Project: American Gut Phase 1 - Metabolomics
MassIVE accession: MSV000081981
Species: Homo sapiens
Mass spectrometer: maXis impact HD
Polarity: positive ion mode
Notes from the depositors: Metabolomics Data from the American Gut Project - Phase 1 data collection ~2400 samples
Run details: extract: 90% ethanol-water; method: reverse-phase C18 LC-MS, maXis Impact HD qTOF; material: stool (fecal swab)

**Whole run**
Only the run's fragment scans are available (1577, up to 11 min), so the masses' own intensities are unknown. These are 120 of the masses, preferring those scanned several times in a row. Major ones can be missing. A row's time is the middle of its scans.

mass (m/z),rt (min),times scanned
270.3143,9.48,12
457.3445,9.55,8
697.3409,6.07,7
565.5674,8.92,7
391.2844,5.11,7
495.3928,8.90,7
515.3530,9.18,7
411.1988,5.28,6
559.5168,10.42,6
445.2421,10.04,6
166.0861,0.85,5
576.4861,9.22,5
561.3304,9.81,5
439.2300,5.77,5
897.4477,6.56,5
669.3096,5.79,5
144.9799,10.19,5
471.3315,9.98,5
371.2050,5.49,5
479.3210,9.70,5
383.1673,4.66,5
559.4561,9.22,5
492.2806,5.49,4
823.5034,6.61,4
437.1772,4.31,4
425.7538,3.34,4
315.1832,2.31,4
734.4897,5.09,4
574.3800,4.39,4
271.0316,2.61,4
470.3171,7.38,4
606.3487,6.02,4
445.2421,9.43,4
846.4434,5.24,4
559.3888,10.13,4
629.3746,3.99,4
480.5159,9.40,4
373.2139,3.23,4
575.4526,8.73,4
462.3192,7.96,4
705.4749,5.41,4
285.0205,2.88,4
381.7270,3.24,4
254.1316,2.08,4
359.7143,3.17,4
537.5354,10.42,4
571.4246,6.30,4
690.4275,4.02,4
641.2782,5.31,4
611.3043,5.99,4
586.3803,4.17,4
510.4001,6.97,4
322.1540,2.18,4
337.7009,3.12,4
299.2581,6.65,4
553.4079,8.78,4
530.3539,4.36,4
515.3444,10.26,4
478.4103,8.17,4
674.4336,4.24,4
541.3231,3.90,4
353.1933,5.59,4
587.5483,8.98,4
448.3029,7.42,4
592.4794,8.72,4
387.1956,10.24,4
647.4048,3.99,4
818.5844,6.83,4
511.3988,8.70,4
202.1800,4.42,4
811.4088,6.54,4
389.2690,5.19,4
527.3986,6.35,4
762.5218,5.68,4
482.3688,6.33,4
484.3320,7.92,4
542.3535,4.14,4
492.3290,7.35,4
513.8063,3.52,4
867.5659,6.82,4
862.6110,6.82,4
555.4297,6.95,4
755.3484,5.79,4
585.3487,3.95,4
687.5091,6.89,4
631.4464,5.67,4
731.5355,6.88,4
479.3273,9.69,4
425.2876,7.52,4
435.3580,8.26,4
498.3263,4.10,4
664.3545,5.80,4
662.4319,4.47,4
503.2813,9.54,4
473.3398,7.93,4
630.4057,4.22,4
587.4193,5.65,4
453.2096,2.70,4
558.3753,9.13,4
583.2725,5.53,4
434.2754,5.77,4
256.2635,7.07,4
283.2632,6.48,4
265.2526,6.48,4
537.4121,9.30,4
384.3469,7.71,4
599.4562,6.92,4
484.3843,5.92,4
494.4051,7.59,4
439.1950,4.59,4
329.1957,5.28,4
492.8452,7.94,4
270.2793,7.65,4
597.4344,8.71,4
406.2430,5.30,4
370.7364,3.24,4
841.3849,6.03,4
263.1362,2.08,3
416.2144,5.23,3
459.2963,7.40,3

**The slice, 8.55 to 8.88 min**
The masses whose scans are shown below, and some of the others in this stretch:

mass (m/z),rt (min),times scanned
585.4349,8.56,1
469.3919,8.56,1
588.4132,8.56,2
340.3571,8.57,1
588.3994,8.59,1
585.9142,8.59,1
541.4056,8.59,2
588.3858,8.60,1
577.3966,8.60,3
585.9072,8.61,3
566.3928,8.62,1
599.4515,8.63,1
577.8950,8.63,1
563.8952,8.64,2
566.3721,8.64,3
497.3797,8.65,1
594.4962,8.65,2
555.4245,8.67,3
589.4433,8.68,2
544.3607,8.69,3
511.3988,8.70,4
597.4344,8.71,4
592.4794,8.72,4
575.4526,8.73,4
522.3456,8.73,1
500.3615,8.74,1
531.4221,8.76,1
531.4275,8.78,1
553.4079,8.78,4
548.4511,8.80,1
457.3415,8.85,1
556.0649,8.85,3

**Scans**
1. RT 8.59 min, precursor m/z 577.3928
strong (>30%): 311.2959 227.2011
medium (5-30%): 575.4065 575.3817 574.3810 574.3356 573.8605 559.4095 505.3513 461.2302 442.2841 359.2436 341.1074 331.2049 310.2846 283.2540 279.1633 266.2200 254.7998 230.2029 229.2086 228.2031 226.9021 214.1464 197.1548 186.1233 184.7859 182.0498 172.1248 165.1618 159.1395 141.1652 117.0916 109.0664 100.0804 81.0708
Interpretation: Best ion formula, uncertain: C30H57O10+. A better scan would help confirm this.

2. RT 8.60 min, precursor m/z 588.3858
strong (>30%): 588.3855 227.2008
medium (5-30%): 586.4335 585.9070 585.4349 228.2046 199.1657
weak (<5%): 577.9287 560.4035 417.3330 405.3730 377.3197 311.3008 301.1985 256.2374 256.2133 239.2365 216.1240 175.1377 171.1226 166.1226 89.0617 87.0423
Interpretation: Best ion formula, uncertain: C34H54NO7+. A better scan would help confirm this. Estimated probability 0.67.
Assigned peaks:
  588.3855: C34H54NO7+ precursor
  227.2008: C14H27O2+
Chance of each structure for C34H50O7 [M+NH4]+:
  0.22 carbenoxolone, CC1(C(=O)O)CCC2(C)CCC3(C)C(=CC(=O)C4C5(C)CCC(OC(=O)CCC(=O)O)C(C)(C)C5CCC43C)C2C1
  0.78 something else

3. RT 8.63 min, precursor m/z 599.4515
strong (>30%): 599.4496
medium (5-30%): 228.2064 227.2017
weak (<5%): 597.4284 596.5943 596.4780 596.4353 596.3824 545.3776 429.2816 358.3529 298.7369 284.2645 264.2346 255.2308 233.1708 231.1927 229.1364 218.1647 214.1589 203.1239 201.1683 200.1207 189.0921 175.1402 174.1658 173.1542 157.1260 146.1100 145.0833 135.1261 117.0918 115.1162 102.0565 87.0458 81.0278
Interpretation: Best ion formula, uncertain: C32H64NaO8+. Another ion of the same compound would help confirm this.

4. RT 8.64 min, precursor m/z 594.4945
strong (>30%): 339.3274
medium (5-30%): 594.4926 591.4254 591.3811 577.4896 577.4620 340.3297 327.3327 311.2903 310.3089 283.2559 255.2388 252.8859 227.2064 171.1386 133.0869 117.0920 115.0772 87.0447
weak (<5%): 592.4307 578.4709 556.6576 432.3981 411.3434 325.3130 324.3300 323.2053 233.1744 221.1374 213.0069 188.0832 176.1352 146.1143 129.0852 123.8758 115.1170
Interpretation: Best ion formula, uncertain: C32H68NO8+. Another ion of the same compound would help confirm this.

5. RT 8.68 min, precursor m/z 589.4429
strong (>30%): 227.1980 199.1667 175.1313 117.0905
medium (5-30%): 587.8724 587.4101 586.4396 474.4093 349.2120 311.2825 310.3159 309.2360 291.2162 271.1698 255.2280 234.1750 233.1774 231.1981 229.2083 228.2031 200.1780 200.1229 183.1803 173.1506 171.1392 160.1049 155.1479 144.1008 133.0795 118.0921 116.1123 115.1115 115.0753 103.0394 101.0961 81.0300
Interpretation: Best ion formula, uncertain: C36H61O6+. A better scan would help confirm this.

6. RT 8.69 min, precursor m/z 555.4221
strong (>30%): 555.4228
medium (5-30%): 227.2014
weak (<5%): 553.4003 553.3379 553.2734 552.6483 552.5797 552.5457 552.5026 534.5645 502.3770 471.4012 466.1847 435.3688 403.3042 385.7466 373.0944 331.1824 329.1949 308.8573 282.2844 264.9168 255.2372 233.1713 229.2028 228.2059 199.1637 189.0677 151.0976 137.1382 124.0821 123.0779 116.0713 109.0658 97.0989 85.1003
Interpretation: Best ion formula, uncertain: C30H60NaO7+. A better scan would help confirm this. Estimated probability 0.73.
Assigned peaks:
  555.4228: C30H60NaO7+ precursor
  471.4012: C28H55O5+ (loss of C2H5NaO2)
  435.3688: C24H51O6+ (loss of C6H9NaO)
  403.3042: C22H43O6+ (loss of C8H17NaO)
  227.2014: C14H27O2+
  123.0779: C6H12NaO+
  85.1003: C6H13+

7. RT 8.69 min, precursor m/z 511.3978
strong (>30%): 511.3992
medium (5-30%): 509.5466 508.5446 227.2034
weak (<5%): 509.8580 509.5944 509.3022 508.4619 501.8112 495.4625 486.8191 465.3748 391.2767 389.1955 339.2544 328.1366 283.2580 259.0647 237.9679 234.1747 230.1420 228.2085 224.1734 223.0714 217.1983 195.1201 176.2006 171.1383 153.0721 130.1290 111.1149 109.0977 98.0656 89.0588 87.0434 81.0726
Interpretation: Best ion formula, uncertain: C28H56NaO6+. A better scan would help confirm this.

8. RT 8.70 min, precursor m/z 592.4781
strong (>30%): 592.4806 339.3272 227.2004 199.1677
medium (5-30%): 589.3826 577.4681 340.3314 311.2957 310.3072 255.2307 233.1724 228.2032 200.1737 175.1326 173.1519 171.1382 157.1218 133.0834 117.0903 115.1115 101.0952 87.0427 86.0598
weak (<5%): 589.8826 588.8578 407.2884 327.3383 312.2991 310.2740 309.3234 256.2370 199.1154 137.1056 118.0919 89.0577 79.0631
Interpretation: Best ion formula, uncertain: C32H66NO8+. Another ion of the same compound would help confirm this. Estimated probability 0.77.
Assigned peaks:
  592.4806: C32H66NO8+ precursor
  339.3272: C22H43O2+
  311.2957: C20H39O2+
  255.2307: C16H31O2+
  227.2004: C14H27O2+
  199.1677: C12H23O2+
  175.1326: C9H19O3+
  171.1382: C10H19O2+
  157.1218: C9H17O2+
  117.0903: C6H13O2+
  115.1115: C7H15O+
  101.0952: C6H13O+

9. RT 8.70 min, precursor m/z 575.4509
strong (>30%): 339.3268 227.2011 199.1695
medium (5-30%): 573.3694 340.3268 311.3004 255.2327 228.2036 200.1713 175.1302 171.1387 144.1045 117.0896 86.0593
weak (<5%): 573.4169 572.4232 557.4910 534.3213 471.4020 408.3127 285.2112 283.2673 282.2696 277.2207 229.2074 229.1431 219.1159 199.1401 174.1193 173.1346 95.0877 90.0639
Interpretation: Best ion formula, uncertain: C32H63O8+. A better scan would help confirm this. Estimated probability 0.82.
Assigned peaks:
  339.3268: C22H43O2+
  255.2327: C16H31O2+
  227.2011: C14H27O2+
  199.1695: C12H23O2+

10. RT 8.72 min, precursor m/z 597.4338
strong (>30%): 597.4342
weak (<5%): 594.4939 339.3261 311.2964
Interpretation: Best ion formula, uncertain: C32H62NaO8+. Another ion of the same compound would help confirm this.

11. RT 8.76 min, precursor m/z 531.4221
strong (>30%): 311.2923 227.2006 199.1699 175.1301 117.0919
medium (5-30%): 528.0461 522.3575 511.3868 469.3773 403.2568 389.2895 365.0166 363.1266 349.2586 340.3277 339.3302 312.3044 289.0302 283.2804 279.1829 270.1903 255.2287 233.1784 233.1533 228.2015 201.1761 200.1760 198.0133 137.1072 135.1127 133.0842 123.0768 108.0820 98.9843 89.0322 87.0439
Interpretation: Best ion formula, uncertain: C30H59O7+. A better scan would help confirm this. Estimated probability 0.82.
Assigned peaks:
  389.2895: C21H41O6+ (loss of C9H18O)
  349.2586: C18H37O6+ (loss of C12H22O)
  311.2923: C20H39O2+
  233.1533: C15H21O2+
  227.2006: C14H27O2+
  199.1699: C12H23O2+
  87.0439: C4H7O2+

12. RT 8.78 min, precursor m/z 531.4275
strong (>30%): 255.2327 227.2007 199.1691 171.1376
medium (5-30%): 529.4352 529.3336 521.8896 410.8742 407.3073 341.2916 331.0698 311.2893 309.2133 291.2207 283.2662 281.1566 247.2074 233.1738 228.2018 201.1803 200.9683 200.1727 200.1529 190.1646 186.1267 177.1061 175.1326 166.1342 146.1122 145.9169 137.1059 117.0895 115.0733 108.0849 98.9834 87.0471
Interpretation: Composition C30H59O7+; not identified further. A better scan would help confirm this. Estimated probability 0.94.
Assigned peaks:
  255.2327: C16H31O2+
  233.1738: C12H25O4+
  227.2007: C14H27O2+
  199.1691: C12H23O2+
  175.1326: C9H19O3+
  171.1376: C10H19O2+
Chance of each structure for C30H58O7 [M+H]+:
  0.07 CCCCCCCCC(=O)OCC(C)OCC(C)OCC(C)OCC(C)OC(=O)CCCCCCCC
  0.04 CC(C)CCCCCC(=O)OCC(C)OCC(C)OCC(C)OCC(C)OC(=O)CCCCCC(C)C
  0.89 something else

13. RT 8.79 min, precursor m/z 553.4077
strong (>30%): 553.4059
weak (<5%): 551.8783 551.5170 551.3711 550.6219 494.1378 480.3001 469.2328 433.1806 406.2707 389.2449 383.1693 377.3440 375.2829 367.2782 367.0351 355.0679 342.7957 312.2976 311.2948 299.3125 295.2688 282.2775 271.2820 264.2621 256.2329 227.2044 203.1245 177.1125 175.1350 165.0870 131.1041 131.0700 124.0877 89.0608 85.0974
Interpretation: Best ion formula, uncertain: C30H58NaO7+. A better scan would help confirm this.

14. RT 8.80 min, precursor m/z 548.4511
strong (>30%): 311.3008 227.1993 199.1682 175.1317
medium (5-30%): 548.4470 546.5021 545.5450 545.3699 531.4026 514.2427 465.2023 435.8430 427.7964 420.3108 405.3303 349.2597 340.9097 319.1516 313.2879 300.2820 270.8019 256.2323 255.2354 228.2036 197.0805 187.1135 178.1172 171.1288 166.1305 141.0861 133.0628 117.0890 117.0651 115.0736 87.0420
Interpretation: Best ion formula, uncertain: C30H62NO7+. Estimated probability 0.76.
Assigned peaks:
  548.4470: C30H62NO7+ precursor
  349.2597: C18H37O6+ (loss of C12H25NO)
  227.1993: C14H27O2+
  199.1682: C12H23O2+
  197.0805: C10H13O4+
  175.1317: C9H19O3+

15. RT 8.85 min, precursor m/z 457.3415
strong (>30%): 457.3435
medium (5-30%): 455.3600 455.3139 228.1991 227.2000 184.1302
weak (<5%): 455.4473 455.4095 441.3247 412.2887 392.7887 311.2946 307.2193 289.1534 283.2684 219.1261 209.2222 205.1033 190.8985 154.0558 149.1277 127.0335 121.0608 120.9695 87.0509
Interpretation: Best ion formula, uncertain: C24H51NaO4P+. A better scan would help confirm this.

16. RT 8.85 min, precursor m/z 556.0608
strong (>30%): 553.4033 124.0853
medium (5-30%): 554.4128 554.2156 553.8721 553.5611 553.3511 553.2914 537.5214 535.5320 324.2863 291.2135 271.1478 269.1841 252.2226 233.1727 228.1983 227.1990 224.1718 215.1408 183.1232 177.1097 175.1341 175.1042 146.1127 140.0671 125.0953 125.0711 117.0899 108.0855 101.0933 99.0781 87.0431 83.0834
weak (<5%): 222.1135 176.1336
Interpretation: Low-mass fragments fit 125.0711 C6H9N2O+, 87.0431 C4H7O2+.

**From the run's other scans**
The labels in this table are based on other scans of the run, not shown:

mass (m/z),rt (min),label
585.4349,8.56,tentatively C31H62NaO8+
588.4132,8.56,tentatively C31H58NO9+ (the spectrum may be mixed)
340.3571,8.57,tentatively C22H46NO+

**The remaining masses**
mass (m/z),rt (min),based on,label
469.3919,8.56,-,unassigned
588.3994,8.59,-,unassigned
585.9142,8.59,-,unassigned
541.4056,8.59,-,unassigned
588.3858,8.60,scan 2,tentatively C34H54NO7+
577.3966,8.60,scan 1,tentatively C30H57O10+
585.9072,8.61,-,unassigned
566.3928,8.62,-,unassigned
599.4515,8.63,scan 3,tentatively C32H64NaO8+
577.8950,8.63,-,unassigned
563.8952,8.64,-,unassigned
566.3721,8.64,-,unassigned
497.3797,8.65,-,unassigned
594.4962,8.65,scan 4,tentatively C32H68NO8+
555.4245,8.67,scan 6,tentatively C30H60NaO7+
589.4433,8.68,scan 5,tentatively C36H61O6+
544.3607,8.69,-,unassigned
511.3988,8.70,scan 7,tentatively C28H56NaO6+
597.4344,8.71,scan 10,tentatively C32H62NaO8+
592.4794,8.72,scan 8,tentatively C32H66NO8+
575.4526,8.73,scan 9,tentatively C32H63O8+
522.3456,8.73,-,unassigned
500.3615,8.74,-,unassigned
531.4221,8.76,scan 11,tentatively C30H59O7+
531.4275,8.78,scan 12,probably C30H59O7+
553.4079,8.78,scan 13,tentatively C30H58NaO7+
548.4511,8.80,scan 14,tentatively C30H62NO7+
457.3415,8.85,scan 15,tentatively C24H51NaO4P+
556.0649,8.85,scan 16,unassigned